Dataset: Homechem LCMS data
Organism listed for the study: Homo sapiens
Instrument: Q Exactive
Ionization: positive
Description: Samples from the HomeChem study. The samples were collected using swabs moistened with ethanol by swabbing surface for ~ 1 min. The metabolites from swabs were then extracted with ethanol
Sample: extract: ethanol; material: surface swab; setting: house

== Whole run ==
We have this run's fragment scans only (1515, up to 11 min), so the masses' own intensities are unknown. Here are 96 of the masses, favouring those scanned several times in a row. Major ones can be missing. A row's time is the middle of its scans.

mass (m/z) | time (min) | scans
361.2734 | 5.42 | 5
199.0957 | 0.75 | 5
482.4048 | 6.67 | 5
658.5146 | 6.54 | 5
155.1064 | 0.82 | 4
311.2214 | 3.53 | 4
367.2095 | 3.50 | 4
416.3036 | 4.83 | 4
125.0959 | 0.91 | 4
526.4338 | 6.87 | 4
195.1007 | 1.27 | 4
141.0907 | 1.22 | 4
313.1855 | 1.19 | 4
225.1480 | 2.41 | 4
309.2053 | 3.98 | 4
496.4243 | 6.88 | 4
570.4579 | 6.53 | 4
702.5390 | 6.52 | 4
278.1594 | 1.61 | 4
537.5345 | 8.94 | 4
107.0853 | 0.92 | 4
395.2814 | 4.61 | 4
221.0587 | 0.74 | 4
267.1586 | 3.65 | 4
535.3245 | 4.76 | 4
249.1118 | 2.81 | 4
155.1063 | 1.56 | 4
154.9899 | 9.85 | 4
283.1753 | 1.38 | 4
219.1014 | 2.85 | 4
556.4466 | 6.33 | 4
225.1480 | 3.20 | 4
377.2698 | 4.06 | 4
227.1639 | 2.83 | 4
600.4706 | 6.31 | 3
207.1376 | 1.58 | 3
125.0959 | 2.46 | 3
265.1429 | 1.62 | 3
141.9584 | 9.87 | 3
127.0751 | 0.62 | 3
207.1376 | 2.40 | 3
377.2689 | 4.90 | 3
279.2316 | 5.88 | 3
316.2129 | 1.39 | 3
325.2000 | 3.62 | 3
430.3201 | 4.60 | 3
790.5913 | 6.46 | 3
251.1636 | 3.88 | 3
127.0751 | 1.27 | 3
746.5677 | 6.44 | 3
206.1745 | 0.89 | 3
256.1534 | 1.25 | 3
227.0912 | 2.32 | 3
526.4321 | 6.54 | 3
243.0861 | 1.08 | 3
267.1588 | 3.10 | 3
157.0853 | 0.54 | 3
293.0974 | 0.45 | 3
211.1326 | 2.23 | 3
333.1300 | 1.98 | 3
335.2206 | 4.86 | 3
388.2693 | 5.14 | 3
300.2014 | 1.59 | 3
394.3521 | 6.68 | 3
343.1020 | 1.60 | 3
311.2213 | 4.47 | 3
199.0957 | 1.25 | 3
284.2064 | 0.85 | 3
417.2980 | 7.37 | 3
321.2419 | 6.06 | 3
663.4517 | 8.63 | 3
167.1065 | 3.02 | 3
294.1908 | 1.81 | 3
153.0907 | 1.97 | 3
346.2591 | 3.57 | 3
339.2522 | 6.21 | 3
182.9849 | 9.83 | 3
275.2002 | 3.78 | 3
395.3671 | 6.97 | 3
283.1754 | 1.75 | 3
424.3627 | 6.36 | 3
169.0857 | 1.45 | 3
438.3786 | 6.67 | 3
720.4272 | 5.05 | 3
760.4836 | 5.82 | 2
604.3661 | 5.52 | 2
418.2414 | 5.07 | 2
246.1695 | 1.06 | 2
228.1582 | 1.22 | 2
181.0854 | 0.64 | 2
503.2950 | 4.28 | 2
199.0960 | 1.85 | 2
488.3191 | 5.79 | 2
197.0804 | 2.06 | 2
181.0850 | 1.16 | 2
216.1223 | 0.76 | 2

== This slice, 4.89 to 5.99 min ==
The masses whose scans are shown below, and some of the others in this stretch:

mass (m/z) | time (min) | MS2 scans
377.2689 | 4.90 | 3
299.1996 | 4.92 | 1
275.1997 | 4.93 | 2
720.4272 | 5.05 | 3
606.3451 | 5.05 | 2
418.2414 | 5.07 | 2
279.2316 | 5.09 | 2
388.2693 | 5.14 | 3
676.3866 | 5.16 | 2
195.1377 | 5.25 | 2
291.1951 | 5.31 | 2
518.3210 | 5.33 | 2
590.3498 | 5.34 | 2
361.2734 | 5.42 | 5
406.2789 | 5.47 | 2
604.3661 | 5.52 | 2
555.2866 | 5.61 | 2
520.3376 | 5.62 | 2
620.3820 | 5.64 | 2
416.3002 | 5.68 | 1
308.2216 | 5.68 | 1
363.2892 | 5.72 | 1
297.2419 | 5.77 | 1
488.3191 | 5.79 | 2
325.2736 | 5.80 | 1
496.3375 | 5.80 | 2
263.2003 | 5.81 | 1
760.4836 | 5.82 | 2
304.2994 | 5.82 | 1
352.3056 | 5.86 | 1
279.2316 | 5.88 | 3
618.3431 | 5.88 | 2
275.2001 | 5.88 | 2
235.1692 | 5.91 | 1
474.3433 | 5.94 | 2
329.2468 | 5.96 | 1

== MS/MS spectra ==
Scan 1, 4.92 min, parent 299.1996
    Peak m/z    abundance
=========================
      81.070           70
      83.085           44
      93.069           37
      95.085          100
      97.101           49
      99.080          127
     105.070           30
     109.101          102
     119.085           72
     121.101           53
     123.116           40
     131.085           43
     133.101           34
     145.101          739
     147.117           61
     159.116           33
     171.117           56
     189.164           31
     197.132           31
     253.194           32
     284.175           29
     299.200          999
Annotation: Composition C20H27O2+; not identified further. Estimated probability 1.00.
Peak assignments:
- 81.070: C6H9+
- 83.085: C6H11+
- 93.069: C7H9+
- 95.085: C7H11+
- 97.101: C7H13+
- 99.080: C6H11O+
- 105.070: C8H9+
- 109.101: C8H13+
- 119.085: C9H11+
- 121.101: C9H13+
- 123.116: C9H15+
- 131.085: C10H11+
- 133.101: C10H13+
- 145.101: C11H13+
- 147.117: C11H15+
- 159.116: C12H15+
- 171.117: C13H15+
- 189.164: C14H21+
- 197.132: C15H17+
- 253.194: C19H25+ (CH2O2 lost)
- 299.200: C20H27O2+ (precursor)

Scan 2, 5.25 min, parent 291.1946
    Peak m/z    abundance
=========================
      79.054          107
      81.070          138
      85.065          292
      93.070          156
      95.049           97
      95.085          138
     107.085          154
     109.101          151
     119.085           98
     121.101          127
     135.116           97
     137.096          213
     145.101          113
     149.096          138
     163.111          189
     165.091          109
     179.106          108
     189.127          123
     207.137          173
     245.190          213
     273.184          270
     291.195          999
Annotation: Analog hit: FA 18:4+1O | CCC=CCC1C(=O)C=CC1CCCCCCCC(=O)O | [M+H-H2O]+ | delta +15.9949 | +O. (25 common, 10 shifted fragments) Ion formula C18H27O3+. The scaffold is a hypothesis.
Peak assignments:
- 79.054: C6H7+
- 81.070: C6H9+
- 93.070: C7H9+
- 95.049: C6H7O+
- 95.085: C7H11+
- 107.085: C8H11+
- 109.101: C8H13+
- 119.085: C9H11+
- 121.101: C9H13+
- 135.116: C10H15+
- 137.096: C9H13O+
- 145.101: C11H13+
- 149.096: C10H13O+
- 163.111: C11H15O+
- 165.091: C10H13O2+
- 179.106: C11H15O2+
- 189.127: C13H17O+
- 207.137: C13H19O2+ (C5H8O lost)
- 273.184: C18H25O2+ (H2O lost)
- 291.195: C18H27O3+ (precursor)

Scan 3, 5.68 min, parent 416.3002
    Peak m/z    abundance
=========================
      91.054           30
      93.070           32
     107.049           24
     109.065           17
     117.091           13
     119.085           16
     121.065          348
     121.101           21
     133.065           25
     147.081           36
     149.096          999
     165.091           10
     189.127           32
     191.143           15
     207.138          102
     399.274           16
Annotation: Ion formula probably C22H42NO6+. Estimated probability 0.67.
Peak assignments:
- 121.065: C8H9O+
- 149.096: C10H13O+
- 207.138: C13H19O2+

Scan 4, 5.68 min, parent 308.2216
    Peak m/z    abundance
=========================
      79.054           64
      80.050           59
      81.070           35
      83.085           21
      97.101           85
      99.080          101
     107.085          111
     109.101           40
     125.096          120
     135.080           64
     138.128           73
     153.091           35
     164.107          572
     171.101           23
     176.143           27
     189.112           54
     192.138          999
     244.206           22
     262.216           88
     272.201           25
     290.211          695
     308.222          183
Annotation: C18H30NO3+; most likely C18H29NO3 as [M+H]+. No structure assigned. Estimated probability 1.00.
Peak assignments:
- 79.054: C6H7+
- 80.050: C5H6N+
- 97.101: C7H13+
- 99.080: C6H11O+
- 107.085: C8H11+
- 109.101: C8H13+
- 135.080: C9H11O+
- 138.128: C9H16N+
- 164.107: C10H14NO+
- 192.138: C12H18NO+
- 262.216: C17H28NO+ (CH2O2 lost)
- 290.211: C18H28NO2+ (H2O lost)
- 308.222: C18H30NO3+ (precursor)
Candidates for C18H29NO3 [M+H]+, with the chance of each:
- CCCCCc1ccc(C(=O)CCCCCCCC(=O)O)[nH]1 (in silico) 0.19
- not listed 0.81

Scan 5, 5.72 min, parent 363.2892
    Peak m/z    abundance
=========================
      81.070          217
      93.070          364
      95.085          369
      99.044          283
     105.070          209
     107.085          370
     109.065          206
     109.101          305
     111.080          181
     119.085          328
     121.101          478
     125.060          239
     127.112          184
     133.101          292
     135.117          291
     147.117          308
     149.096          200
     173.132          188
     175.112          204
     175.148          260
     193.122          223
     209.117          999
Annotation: Ion C23H39O3+; neutral C23H38O3, RDBE 5; structure open.
Peak assignments:
- 81.070: C6H9+
- 93.070: C7H9+
- 95.085: C7H11+
- 99.044: C5H7O2+
- 105.070: C8H9+
- 107.085: C8H11+
- 109.065: C7H9O+
- 109.101: C8H13+
- 111.080: C7H11O+
- 119.085: C9H11+
- 121.101: C9H13+
- 125.060: C7H9O2+
- 127.112: C8H15O+
- 133.101: C10H13+
- 135.117: C10H15+
- 147.117: C11H15+
- 149.096: C10H13O+
- 173.132: C13H17+
- 175.112: C12H15O+
- 175.148: C13H19+
- 193.122: C12H17O2+
- 209.117: C12H17O3+

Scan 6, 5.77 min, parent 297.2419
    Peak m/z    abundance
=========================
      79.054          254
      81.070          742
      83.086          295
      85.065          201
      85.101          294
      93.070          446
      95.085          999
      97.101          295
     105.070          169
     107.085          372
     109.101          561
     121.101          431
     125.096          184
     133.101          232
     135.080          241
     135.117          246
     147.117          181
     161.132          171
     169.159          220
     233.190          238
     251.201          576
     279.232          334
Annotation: Composition C18H33O3+; not identified further. Estimated probability 1.00.
Peak assignments:
- 79.054: C6H7+
- 81.070: C6H9+
- 83.086: C6H11+
- 85.065: C5H9O+
- 85.101: C6H13+
- 93.070: C7H9+
- 95.085: C7H11+
- 97.101: C7H13+
- 105.070: C8H9+
- 107.085: C8H11+
- 109.101: C8H13+
- 121.101: C9H13+
- 133.101: C10H13+
- 135.080: C9H11O+
- 135.117: C10H15+
- 147.117: C11H15+
- 161.132: C12H17+
- 169.159: C11H21O+
- 233.190: C16H25O+
- 251.201: C16H27O2+ (C2H6O lost)
- 279.232: C18H31O2+ (H2O lost)

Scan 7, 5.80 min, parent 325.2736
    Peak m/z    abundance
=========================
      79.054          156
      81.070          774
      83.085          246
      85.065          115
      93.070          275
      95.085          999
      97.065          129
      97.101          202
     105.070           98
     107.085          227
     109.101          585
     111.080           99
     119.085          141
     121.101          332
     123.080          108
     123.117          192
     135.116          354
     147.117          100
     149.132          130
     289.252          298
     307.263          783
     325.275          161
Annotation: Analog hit: FA 20:2 | [M+H]+ | delta +15.9949 | +O. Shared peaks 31, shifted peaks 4. Formula C20H36O3, [M+H]+. Reads as an extra oxygen (hydroxylated or oxidized form). Treat the relationship as a lead only.
Peak assignments:
- 79.054: C6H7+
- 81.070: C6H9+
- 83.085: C6H11+
- 85.065: C5H9O+
- 93.070: C7H9+
- 95.085: C7H11+
- 97.065: C6H9O+
- 97.101: C7H13+
- 105.070: C8H9+
- 107.085: C8H11+
- 109.101: C8H13+
- 111.080: C7H11O+
- 119.085: C9H11+
- 121.101: C9H13+
- 123.080: C8H11O+
- 123.117: C9H15+
- 135.116: C10H15+
- 147.117: C11H15+
- 149.132: C11H17+
- 289.252: C20H33O+ (2 H2O lost)
- 307.263: C20H35O2+ (H2O lost)
- 325.275: C20H37O3+ (precursor)

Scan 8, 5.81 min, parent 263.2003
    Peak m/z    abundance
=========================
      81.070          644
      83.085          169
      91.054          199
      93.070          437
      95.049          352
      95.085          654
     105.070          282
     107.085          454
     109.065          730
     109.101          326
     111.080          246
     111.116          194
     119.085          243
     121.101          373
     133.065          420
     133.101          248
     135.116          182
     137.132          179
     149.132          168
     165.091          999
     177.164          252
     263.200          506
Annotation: Composition C17H27O2+; not identified further. Estimated probability 1.00.
Peak assignments:
- 81.070: C6H9+
- 83.085: C6H11+
- 91.054: C7H7+
- 93.070: C7H9+
- 95.049: C6H7O+
- 95.085: C7H11+
- 105.070: C8H9+
- 107.085: C8H11+
- 109.065: C7H9O+
- 109.101: C8H13+
- 111.080: C7H11O+
- 111.116: C8H15+
- 119.085: C9H11+
- 121.101: C9H13+
- 133.065: C9H9O+
- 133.101: C10H13+
- 135.116: C10H15+
- 137.132: C10H17+
- 149.132: C11H17+
- 165.091: C10H13O2+ (C7H14 lost)
- 177.164: C13H21+ (C4H6O2 lost)
- 263.200: C17H27O2+ (precursor)

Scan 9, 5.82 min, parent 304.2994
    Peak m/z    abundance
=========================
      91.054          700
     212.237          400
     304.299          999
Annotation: [M]+ of C21H38N: Benzododecinium, CCCCCCCCCCCC[N+](C)(C)Cc1ccccc1, or an isomer much like it. Estimated probability 0.97. Likely class: Benzene and substituted derivatives.
Peak assignments:
- 91.054: C7H7+
- 212.237: C14H30N+ (C7H8 lost)
- 304.299: C21H38N+ (precursor)

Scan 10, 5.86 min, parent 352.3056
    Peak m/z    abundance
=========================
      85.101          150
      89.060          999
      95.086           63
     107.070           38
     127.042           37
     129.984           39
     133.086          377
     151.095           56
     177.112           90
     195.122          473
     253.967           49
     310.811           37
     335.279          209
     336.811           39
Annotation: C18H42NO5+; most likely C18H38O5 as [M+NH4]+. No structure assigned. Estimated probability 0.98. Likely class: Organooxygen compounds.
Peak assignments:
- 85.101: C6H13+
- 95.086: C7H11+
- 195.122: C8H19O5+
- 335.279: C18H39O5+ (NH3 lost)
Candidates for C18H38O5 [M+NH4]+, with the chance of each:
- 2-[2-[2-(2-decoxyethoxy)ethoxy]ethoxy]ethanol, CCCCCCCCCCOCCOCCOCCOCCO 0.37
- 2-[2-[2-[2-(8-methylnonoxy)ethoxy]ethoxy]ethoxy]ethanol, CC(C)CCCCCCCOCCOCCOCCOCCO 0.05
- not listed 0.58

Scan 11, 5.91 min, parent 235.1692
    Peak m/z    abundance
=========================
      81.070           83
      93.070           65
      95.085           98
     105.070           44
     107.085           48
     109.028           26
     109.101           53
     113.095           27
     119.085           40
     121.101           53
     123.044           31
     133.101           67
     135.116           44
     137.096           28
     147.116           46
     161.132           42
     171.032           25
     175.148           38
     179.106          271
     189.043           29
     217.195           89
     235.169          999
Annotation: C15H23O2+; most likely C15H22O2 as [M+H]+. No structure assigned. Estimated probability 0.93.
Peak assignments:
- 81.070: C6H9+
- 93.070: C7H9+
- 95.085: C7H11+
- 105.070: C8H9+
- 107.085: C8H11+
- 109.028: C6H5O2+
- 109.101: C8H13+
- 113.095: C7H13O+
- 119.085: C9H11+
- 121.101: C9H13+
- 123.044: C7H7O2+
- 133.101: C10H13+
- 135.116: C10H15+
- 137.096: C9H13O+ (C6H10O lost)
- 147.116: C11H15+ (C4H8O2 lost)
- 161.132: C12H17+ (C3H6O2 lost)
- 175.148: C13H19+ (C2H4O2 lost)
- 179.106: C11H15O2+ (C4H8 lost)
- 235.169: C15H23O2+ (precursor)
Candidates for C15H22O2 [M+H]+, with the chance of each:
- 3,5-Ditert-butyl-4-hydroxybenzaldehyde, CC(C)(C)c1cc(C=O)cc(C(C)(C)C)c1O 0.21
- 3,5-Di-tert-butylsalicylaldehyde, CC(C)(C)c1cc(C=O)c(O)c(C(C)(C)C)c1 0.13
- 3,5-Di-tert-butylbenzoic acid, CC(C)(C)c1cc(C(=O)O)cc(C(C)(C)C)c1 0.04
- not listed 0.62

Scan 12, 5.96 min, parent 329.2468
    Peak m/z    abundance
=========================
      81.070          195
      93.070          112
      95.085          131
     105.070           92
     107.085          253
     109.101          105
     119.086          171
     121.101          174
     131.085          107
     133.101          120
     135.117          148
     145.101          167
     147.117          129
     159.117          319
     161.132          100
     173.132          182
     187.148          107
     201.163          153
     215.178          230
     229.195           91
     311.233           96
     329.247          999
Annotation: Composition C22H33O2+; not identified further. Estimated probability 1.00.
Peak assignments:
- 81.070: C6H9+
- 93.070: C7H9+
- 95.085: C7H11+
- 105.070: C8H9+
- 107.085: C8H11+
- 109.101: C8H13+
- 119.086: C9H11+
- 121.101: C9H13+
- 131.085: C10H11+
- 133.101: C10H13+
- 135.117: C10H15+
- 145.101: C11H13+
- 147.117: C11H15+
- 159.117: C12H15+
- 161.132: C12H17+
- 173.132: C13H17+
- 187.148: C14H19+
- 201.163: C15H21+
- 215.178: C16H23+
- 229.195: C17H25+
- 329.247: C22H33O2+ (precursor)

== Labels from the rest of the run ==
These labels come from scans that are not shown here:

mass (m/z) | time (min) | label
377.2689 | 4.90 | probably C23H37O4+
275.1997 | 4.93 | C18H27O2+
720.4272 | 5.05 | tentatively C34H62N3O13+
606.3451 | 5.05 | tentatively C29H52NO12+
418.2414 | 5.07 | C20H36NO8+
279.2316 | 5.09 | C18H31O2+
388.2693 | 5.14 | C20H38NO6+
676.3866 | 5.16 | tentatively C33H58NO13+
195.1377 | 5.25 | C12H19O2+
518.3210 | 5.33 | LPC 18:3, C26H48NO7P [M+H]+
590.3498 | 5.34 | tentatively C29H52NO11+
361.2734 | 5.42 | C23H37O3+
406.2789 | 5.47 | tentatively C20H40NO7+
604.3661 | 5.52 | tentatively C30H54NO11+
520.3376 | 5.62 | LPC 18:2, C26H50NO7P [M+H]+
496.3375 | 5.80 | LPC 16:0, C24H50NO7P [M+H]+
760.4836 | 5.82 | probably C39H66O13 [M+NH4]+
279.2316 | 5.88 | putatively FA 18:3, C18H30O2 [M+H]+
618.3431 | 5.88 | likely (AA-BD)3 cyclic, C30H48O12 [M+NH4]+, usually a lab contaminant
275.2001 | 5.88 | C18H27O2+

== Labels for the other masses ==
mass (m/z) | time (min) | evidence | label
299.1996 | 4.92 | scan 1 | C20H27O2+
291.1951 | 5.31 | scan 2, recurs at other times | C18H27O3+ (perhaps background, or a peak's tail)
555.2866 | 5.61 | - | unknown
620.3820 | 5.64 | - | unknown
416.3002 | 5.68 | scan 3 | tentatively C22H42NO6+
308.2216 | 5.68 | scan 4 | probably C18H29NO3 [M+H]+
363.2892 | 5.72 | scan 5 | C23H39O3+
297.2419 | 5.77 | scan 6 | C18H33O3+
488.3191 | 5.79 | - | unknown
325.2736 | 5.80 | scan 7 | probably C20H36O3 [M+H]+
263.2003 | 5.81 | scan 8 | C17H27O2+
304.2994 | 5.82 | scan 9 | Benzododecinium or an isomer, C21H38N [M]+, usually a lab contaminant
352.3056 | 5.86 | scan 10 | probably C18H38O5 [M+NH4]+
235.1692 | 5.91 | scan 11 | probably C15H22O2 [M+H]+
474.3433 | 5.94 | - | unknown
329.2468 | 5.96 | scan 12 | C22H33O2+